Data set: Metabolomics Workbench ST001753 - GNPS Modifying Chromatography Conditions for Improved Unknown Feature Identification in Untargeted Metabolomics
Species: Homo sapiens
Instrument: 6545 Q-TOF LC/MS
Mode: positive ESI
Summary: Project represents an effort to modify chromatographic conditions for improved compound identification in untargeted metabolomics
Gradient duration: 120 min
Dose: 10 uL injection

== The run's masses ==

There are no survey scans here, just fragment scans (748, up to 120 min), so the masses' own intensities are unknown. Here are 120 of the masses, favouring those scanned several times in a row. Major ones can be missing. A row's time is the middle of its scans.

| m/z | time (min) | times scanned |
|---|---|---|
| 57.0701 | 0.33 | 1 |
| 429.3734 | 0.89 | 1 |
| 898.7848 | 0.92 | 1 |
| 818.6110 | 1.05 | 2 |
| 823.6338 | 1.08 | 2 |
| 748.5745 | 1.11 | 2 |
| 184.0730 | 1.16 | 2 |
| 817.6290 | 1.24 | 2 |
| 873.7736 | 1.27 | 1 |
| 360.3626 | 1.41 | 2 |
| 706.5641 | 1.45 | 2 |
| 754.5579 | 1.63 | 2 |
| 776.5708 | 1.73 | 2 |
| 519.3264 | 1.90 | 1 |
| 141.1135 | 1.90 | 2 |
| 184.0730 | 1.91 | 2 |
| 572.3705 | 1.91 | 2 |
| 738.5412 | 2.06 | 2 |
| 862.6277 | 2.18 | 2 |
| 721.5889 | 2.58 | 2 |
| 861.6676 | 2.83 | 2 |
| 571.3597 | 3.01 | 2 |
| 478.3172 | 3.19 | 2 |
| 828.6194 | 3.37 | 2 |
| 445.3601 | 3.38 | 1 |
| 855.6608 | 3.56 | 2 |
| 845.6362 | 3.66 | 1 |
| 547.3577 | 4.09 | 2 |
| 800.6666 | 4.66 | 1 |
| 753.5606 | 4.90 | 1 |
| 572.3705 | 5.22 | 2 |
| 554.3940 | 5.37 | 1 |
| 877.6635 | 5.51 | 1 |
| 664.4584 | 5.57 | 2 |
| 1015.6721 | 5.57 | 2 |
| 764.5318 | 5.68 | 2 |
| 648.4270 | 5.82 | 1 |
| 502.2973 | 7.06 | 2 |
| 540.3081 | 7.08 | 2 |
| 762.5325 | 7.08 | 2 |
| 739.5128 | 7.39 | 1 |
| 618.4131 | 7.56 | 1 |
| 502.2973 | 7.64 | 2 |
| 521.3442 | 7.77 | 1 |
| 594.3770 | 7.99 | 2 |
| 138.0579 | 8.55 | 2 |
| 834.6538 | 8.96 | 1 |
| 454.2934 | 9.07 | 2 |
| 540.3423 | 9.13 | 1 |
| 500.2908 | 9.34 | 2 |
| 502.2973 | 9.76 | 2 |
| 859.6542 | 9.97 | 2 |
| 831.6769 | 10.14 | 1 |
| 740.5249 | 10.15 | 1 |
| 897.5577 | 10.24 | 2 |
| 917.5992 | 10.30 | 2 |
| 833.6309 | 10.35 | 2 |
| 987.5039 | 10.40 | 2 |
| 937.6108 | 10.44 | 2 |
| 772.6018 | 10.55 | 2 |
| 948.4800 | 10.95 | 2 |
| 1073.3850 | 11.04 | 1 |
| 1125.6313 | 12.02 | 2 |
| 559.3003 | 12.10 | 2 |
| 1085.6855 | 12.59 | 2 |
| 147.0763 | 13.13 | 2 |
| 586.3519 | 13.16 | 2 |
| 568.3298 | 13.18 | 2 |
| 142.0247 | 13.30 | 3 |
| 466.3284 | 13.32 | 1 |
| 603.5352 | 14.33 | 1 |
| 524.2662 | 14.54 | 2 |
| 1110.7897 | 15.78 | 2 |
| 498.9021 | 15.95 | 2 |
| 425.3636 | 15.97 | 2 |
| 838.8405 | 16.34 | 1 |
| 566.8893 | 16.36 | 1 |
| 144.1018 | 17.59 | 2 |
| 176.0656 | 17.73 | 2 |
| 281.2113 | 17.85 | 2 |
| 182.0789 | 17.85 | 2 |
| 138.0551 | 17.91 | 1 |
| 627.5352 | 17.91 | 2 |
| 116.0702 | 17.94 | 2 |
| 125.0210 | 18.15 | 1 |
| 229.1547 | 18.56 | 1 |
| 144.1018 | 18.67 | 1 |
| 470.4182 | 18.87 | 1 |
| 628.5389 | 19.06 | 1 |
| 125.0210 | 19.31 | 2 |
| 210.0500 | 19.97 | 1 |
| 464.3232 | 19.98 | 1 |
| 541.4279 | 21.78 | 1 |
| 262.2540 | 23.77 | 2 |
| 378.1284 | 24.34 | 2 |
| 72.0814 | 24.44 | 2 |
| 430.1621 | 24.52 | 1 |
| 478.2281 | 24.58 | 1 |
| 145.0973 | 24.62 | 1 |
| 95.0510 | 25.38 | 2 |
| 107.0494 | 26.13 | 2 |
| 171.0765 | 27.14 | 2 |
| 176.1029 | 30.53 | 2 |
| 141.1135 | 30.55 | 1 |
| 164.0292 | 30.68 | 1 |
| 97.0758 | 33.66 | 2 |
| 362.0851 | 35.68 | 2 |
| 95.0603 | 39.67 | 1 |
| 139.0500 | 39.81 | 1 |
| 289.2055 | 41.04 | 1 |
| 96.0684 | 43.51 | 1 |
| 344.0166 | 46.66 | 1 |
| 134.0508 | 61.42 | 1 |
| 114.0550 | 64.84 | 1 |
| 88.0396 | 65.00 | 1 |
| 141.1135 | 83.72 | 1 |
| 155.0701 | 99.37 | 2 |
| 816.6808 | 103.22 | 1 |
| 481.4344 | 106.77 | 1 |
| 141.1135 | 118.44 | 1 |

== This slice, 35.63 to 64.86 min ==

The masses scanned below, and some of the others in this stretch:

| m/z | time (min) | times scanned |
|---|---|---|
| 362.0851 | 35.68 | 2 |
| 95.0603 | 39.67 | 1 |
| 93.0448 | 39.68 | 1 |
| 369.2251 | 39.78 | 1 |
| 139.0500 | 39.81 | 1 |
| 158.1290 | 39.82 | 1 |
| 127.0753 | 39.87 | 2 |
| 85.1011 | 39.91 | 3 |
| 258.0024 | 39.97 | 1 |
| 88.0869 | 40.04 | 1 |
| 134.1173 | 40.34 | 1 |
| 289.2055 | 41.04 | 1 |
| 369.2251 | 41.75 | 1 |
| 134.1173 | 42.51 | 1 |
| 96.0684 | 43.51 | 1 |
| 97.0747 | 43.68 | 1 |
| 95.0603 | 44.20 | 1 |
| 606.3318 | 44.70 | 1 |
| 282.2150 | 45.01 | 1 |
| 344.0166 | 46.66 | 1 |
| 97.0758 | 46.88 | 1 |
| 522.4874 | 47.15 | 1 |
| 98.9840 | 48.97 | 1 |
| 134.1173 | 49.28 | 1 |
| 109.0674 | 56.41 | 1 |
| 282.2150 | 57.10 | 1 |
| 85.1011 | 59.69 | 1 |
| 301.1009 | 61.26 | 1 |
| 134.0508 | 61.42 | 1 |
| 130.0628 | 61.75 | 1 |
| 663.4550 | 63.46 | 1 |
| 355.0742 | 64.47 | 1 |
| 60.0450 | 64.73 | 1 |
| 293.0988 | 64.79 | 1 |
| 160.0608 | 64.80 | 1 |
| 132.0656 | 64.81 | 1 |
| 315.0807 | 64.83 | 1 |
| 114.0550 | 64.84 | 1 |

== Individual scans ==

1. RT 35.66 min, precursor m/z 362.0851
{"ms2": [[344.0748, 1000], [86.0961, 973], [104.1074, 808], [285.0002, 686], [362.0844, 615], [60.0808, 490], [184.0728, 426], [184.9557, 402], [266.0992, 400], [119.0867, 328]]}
Mass differences fit H2O to 344.0748. Fragments with one fitting formula: 104.1074 C5H14NO+, 86.0961 C5H12N+, 60.0808 C3H10N+. Commonly read as 104.1074 (choline), though other structures fit. Tentative formulas, best first: C12H16N3O10+, score 0.23.

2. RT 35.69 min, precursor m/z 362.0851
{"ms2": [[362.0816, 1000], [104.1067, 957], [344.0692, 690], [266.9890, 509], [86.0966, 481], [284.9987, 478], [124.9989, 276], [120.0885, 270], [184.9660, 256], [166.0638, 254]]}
Fragments with one fitting formula: 104.1067 C5H14NO+, 86.0966 C5H12N+. Commonly read as 104.1067 (choline), 86.0966 (leucine or isoleucine immonium), though other structures fit. Tentative formulas, best first: C12H16N3O10+, score 0.10.

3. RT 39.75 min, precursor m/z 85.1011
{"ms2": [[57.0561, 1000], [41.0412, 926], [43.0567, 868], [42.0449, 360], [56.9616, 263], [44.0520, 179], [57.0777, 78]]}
The ion is C6H13+. A better scan would help confirm this. Some main peaks are unassigned, so the spectrum may be mixed.

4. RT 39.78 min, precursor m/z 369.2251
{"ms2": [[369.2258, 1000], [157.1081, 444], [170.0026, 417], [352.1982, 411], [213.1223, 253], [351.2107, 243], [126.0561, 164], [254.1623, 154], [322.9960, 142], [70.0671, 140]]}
Mass differences fit NH3 to 352.1982. Fragment formulas: 352.1982 C16H26N5O4+, 351.2107 C16H27N6O3+, 157.1081 C6H13N4O+, 126.0561 C6H8NO2+. Tentative composition C16H29N6O4+. Confidence 0.58.
Ranked candidates for C16H28N6O4 [M+H]+: H-arg-pro-pro-oh sulfate salt, NC(N)=NCCCC(N)C(=O)N1CCCC1C(=O)N1CCCC1C(=O)O: 0.38 | Pro-Arg-Pro, N=C(N)NCCCC(NC(=O)C1CCCN1)C(=O)N1CCCC1C(=O)O: 0.04 | something else: 0.58

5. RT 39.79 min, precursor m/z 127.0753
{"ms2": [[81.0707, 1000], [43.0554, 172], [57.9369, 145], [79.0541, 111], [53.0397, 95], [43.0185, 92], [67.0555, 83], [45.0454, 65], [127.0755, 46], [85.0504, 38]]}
Mass differences fit CH2O2 to 81.0707. Assigned product ions: 81.0707 C6H9+, 79.0541 C6H7+, 53.0397 C4H5+, 43.0554 C3H7+. Ion C7H11O2+, likely [M+H]+ of C7H10O2; structure open. Confidence 0.88.

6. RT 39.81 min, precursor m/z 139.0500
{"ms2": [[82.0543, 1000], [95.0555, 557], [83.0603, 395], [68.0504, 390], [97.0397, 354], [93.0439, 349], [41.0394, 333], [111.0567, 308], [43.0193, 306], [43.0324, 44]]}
Mass differences fit C2H2O to 97.0397, CH2O2 to 93.0439. Tentative composition C6H7N2O2+. Another ion of the same compound would help confirm this. Confidence 0.67.

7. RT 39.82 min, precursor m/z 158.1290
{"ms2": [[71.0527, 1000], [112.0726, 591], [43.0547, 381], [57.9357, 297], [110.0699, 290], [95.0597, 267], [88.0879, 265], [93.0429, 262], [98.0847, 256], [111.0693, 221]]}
Fragments with one fitting formula: 88.0879 C3H10N3+, 43.0547 C3H7+.

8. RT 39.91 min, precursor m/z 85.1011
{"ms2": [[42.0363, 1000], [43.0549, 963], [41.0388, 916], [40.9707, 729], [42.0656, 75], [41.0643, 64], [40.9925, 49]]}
Mass differences fit C3H6 to 43.0549. Peaks explained: 43.0549 C3H7+, 41.0388 C3H5+. The ion is C6H13+. Confidence 0.99.

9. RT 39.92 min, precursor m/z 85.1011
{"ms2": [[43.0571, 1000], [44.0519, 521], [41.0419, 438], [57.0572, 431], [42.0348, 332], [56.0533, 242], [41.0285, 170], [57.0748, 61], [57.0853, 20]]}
The ion is C6H13+. A better scan would help confirm this. Some main peaks are unassigned, so the spectrum may be mixed.

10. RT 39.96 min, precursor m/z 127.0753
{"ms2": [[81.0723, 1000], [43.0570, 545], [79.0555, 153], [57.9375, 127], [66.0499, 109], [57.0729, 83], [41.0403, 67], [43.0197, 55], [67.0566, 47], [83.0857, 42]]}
Fragments with one fitting formula: 79.0555 C6H7+, 41.0403 C3H5+.

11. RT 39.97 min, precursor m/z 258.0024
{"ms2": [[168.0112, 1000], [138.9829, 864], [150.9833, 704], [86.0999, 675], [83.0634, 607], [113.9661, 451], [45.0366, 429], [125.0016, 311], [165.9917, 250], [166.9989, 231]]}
No confident match or formula.

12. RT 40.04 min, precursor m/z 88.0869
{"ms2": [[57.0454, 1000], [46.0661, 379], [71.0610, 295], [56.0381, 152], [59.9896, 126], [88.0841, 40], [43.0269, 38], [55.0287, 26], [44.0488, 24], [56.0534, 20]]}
Fragment formulas: 71.0610 C3H7N2+, 57.0454 C2H5N2+, 46.0661 C2H8N+. Tentative composition C3H10N3+. Confidence 0.78.

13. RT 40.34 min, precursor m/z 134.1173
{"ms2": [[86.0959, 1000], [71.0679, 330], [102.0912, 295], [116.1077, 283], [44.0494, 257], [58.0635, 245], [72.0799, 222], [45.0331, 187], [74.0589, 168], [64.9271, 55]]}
Mass differences fit H2O to 116.1077, CH4O to 102.0912. Fragments: 116.1077 C6H14NO+, 102.0912 C5H12NO+, 86.0959 C5H12N+. Ion C6H16NO2+, likely [M+H]+ of C6H15NO2; structure open. Confidence 0.88. Class: Organonitrogen compounds.
Ranked candidates for C6H15NO2 [M+H]+: Ethyl diethanolamine, CCN(CCO)CCO: 0.16 | N,N-diethyl-2-hydroxyethanamine oxide, CC[N+]([O-])(CC)CCO (in silico): 0.07 | something else: 0.77

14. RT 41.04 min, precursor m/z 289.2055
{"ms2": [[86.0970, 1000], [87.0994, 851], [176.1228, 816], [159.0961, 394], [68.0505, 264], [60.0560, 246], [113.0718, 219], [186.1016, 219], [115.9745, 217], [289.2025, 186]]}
Fragments with one fitting formula: 113.0718 C5H9N2O+, 86.0970 C5H12N+, 68.0505 C4H6N+. Commonly read as 86.0970 (leucine or isoleucine immonium), though other structures fit.

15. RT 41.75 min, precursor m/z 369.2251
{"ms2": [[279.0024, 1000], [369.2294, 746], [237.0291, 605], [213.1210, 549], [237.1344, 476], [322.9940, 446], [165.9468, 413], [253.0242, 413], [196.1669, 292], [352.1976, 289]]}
Mass differences fit NH3 to 352.1976.

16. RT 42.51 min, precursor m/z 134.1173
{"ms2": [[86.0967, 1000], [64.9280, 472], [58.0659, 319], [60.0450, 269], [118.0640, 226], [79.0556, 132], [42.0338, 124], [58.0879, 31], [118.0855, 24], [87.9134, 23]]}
Assigned ions: 86.0967 C5H12N+, 60.0450 C2H6NO+, 58.0659 C3H8N+. Ion C6H16NO2+, likely [M+H]+ of C6H15NO2; structure open. Confidence 0.87.

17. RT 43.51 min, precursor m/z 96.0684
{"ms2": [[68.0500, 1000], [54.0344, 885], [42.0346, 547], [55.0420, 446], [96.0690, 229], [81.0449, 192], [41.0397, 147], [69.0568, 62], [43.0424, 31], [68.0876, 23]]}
Fragments with one fitting formula: 68.0500 C4H6N+, 54.0344 C3H4N+, 42.0346 C2H4N+, 41.0397 C3H5+.

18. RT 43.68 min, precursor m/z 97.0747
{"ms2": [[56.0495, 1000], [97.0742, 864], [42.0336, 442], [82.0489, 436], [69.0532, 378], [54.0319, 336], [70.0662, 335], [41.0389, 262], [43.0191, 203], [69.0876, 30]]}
Fragments with one fitting formula: 56.0495 C3H6N+, 42.0336 C2H4N+, 41.0389 C3H5+.

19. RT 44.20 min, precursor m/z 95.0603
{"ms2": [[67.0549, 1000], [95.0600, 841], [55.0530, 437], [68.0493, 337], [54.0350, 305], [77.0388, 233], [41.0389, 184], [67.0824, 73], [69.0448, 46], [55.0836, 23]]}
Mass differences fit HCN to 68.0493. Fragment formulas: 69.0448 C3H5N2+, 68.0493 C4H6N+, 55.0530 C4H7+, 54.0350 C3H4N+, 41.0389 C3H5+. The ion is C5H7N2+. Confidence 0.99.

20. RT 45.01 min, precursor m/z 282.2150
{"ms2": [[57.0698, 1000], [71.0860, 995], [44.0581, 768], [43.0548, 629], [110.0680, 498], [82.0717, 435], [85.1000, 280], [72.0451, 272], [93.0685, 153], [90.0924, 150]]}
Fragments with one fitting formula: 85.1000 C6H13+, 72.0451 C3H6NO+, 71.0860 C5H11+, 57.0698 C4H9+, 43.0548 C3H7+.

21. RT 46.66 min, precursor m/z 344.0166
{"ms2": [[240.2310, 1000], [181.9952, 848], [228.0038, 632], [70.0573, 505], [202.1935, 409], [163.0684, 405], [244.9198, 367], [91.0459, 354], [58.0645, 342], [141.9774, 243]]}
Fragments with one fitting formula: 58.0645 C3H8N+.

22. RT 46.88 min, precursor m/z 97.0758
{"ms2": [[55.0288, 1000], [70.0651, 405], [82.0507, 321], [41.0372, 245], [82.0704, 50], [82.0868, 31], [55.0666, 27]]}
Ion C5H9N2+, likely [M+H]+ of C5H8N2; structure open. Confidence 0.96. Class: Organonitrogen compounds.
Ranked candidates for C5H8N2 [M+H]+: Pyrrolidine-1-carbonitrile, N#CN1CCCC1: 0.35 | 2-methylpropanimidoyl cyanide, CC(C)C(=N)C#N: 0.09 | something else: 0.56

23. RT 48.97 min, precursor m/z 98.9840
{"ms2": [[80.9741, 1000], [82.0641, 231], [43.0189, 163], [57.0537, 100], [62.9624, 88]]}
Mass differences fit H2O to 80.9741.

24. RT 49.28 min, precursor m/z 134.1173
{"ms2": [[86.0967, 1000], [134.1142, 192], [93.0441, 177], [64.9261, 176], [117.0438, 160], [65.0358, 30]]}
Fragments with one fitting formula: 86.0967 C5H12N+. Commonly read as 86.0967 (leucine or isoleucine immonium), though other structures fit. Tentative formulas, best first: C6H16NO2+, score 0.08.

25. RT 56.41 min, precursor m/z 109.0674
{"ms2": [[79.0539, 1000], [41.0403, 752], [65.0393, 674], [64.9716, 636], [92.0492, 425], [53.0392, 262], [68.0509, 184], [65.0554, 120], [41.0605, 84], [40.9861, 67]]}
Fragments with one fitting formula: 65.0393 C5H5+, 53.0392 C4H5+, 41.0403 C3H5+.

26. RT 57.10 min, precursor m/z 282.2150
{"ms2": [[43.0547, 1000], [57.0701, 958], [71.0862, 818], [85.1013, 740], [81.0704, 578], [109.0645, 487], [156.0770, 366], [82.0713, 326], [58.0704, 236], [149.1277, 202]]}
Fragments with one fitting formula: 85.1013 C6H13+, 81.0704 C6H9+, 71.0862 C5H11+, 57.0701 C4H9+, 43.0547 C3H7+.

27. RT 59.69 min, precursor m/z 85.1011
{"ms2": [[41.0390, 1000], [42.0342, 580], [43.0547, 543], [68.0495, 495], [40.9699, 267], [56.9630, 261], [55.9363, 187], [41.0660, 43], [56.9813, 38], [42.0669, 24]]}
Mass differences fit C3H6 to 43.0547. Fragment formulas: 43.0547 C3H7+, 41.0390 C3H5+. The ion is C6H13+. Some main peaks are unassigned, so the spectrum may be mixed.

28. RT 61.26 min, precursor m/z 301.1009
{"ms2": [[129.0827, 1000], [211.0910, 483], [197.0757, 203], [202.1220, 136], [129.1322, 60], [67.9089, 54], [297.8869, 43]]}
The ion is C10H18N2NaO7+. Another ion of the same compound would help confirm this.

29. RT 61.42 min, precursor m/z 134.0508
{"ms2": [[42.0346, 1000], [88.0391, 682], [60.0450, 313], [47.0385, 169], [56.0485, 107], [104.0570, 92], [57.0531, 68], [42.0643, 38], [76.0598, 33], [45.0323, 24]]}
Fragments with one fitting formula: 60.0450 C2H6NO+, 56.0485 C3H6N+.

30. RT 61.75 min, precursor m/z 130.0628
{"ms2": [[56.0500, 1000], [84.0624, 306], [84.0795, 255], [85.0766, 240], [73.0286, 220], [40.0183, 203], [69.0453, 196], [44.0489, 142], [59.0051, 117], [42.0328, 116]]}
Fragments with one fitting formula: 73.0286 C3H5O2+, 69.0453 C3H5N2+, 56.0500 C3H6N+, 42.0328 C2H4N+, 40.0183 C2H2N+.

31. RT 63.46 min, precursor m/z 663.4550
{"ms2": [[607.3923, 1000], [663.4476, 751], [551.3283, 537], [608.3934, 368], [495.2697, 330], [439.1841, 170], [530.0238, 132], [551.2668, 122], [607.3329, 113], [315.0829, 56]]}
Mass differences fit C4H8 to 607.3923. Tentative formulas, best first: C42H64O4P+, score 0.16. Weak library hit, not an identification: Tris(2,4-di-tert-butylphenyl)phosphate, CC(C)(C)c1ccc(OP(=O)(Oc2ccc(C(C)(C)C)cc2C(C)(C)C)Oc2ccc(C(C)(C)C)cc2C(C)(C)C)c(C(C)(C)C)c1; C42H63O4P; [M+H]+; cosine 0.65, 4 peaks.

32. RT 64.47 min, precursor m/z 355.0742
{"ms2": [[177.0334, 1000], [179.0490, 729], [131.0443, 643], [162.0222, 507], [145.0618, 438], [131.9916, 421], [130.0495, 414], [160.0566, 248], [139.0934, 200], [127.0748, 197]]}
Assigned ions: 179.0490 C5H11N2O3S+, 177.0334 C5H9N2O3S+, 131.0443 C4H7N2O3+. Tentative composition C10H19N4O6S2+. Confidence 0.58. Class: Carboxylic acids and derivatives.
Ranked candidates for C10H18N4O6S2 [M+H]+: Cys-Gly disulfide, NC(CSSCC(N)C(=O)NCC(=O)O)C(=O)NCC(=O)O: 0.38 | NCC(=O)NC(CSSCC(NC(=O)CN)C(=O)O)C(=O)O: 0.09 | NCC(=O)NC(CSSCC(N)C(=O)NCC(=O)O)C(=O)O: 0.04 | something else: 0.49

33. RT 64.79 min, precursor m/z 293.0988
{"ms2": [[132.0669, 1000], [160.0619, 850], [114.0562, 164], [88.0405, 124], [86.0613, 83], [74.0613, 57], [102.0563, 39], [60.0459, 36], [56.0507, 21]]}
Fragment formulas: 160.0619 C6H10NO4+, 132.0669 C5H10NO3+. [M+H]+, C10H16N2O8, O=C(O)CN(CCN(CC(=O)O)CC(=O)O)CC(=O)O, EDTA [level 2]. (Carboxylic acids and derivatives)

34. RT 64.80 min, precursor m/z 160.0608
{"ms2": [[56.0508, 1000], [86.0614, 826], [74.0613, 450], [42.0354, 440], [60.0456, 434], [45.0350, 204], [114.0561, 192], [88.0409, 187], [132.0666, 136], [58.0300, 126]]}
Peaks explained: 86.0614 C4H8NO+, 74.0613 C3H8NO+, 60.0456 C2H6NO+, 56.0508 C3H6N+, 45.0350 C2H5O+, 42.0354 C2H4N+. The ion is C6H10NO4+. Confidence 0.99. Class: Carboxylic acids and derivatives.

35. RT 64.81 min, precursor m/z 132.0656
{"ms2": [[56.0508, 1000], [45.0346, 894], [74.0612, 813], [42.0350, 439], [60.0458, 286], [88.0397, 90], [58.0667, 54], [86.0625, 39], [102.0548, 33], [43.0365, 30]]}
Assigned ions: 88.0397 C3H6NO2+, 74.0612 C3H8NO+, 60.0458 C2H6NO+, 56.0508 C3H6N+, 45.0346 C2H5O+, 42.0350 C2H4N+. Ion C5H10NO3+, likely [M+H]+ of C5H9NO3; structure open. Confidence 0.91.

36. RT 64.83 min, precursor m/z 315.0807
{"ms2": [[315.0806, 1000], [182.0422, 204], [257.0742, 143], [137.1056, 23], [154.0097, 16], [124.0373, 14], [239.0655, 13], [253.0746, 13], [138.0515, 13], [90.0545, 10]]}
Elutes with scan 33, and together they fit one molecule, C10H16N2O8, as [M+H]+ there and [M+Na]+ here. Fragment formulas: 257.0742 C8H14N2NaO6+, 182.0422 C6H9NNaO4+, 154.0097 C4H5NNaO4+. EDTA, C10H16N2O8, [M+Na]+, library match (level 2). SMILES C(C(=O)O)N(CCN(CC(=O)O)CC(=O)O)CC(=O)O. Class: Organic acids and derivatives / Carboxylic acids and derivatives.

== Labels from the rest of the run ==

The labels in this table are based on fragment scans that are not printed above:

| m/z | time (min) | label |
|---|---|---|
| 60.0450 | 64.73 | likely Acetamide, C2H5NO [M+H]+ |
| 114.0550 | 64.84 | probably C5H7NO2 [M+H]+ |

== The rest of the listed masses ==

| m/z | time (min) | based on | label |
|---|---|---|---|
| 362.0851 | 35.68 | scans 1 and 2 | unknown |
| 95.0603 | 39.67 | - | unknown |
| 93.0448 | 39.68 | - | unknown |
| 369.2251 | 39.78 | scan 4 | tentatively C16H29N6O4+ |
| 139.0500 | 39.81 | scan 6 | tentatively C6H7N2O2+ |
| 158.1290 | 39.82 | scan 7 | unknown |
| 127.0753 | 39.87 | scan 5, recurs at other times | probably C7H10O2 [M+H]+ (perhaps background, or a peak's tail) |
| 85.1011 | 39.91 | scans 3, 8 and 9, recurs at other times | probably C6H13+ (the spectrum may be mixed) (perhaps background, or a peak's tail) |
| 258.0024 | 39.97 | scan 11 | unknown |
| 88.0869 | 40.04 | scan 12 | tentatively C3H10N3+ |
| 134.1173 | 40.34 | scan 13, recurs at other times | probably C6H15NO2 [M+H]+ (perhaps background, or a peak's tail) |
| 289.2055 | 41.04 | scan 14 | unknown |
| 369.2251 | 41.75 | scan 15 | unknown |
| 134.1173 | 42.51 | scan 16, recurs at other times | probably C6H15NO2 [M+H]+ (perhaps background, or a peak's tail) |
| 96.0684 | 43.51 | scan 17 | unknown |
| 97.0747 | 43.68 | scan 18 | unknown |
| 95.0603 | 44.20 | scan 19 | C5H7N2+ |
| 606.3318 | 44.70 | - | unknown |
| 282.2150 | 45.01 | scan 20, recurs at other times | unknown (perhaps background, or a peak's tail) |
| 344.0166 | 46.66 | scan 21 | unknown |
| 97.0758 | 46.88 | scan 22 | probably C5H8N2 [M+H]+ |
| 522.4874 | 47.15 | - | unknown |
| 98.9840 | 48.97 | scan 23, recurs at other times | unknown (perhaps background, or a peak's tail) |
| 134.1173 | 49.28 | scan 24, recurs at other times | unknown (perhaps background, or a peak's tail) |
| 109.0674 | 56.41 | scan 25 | unknown |
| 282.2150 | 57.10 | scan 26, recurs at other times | unknown (perhaps background, or a peak's tail) |
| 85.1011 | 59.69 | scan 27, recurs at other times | probably C6H13+ (the spectrum may be mixed) (perhaps background, or a peak's tail) |
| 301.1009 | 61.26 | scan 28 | probably C10H18N2NaO7+ |
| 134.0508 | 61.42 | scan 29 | unknown |
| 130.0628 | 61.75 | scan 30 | unknown |
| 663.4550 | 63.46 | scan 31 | unknown |
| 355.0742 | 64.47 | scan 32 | tentatively C10H19N4O6S2+ |
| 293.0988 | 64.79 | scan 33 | putatively EDTA, C10H16N2O8 [M+H]+, usually a lab contaminant |
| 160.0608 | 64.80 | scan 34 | C6H10NO4+ |
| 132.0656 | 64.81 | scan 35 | probably C5H9NO3 [M+H]+ |
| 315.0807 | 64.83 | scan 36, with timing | probably [M+Na]+ of the molecule that gives 293.0988 (putatively EDTA), usually a lab contaminant |

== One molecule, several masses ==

- At 64.79 min, 2 masses probably come from one molecule, putatively EDTA (C10H16N2O8), usually a lab contaminant: 293.0988 [M+H]+ and 315.0807 [M+Na]+.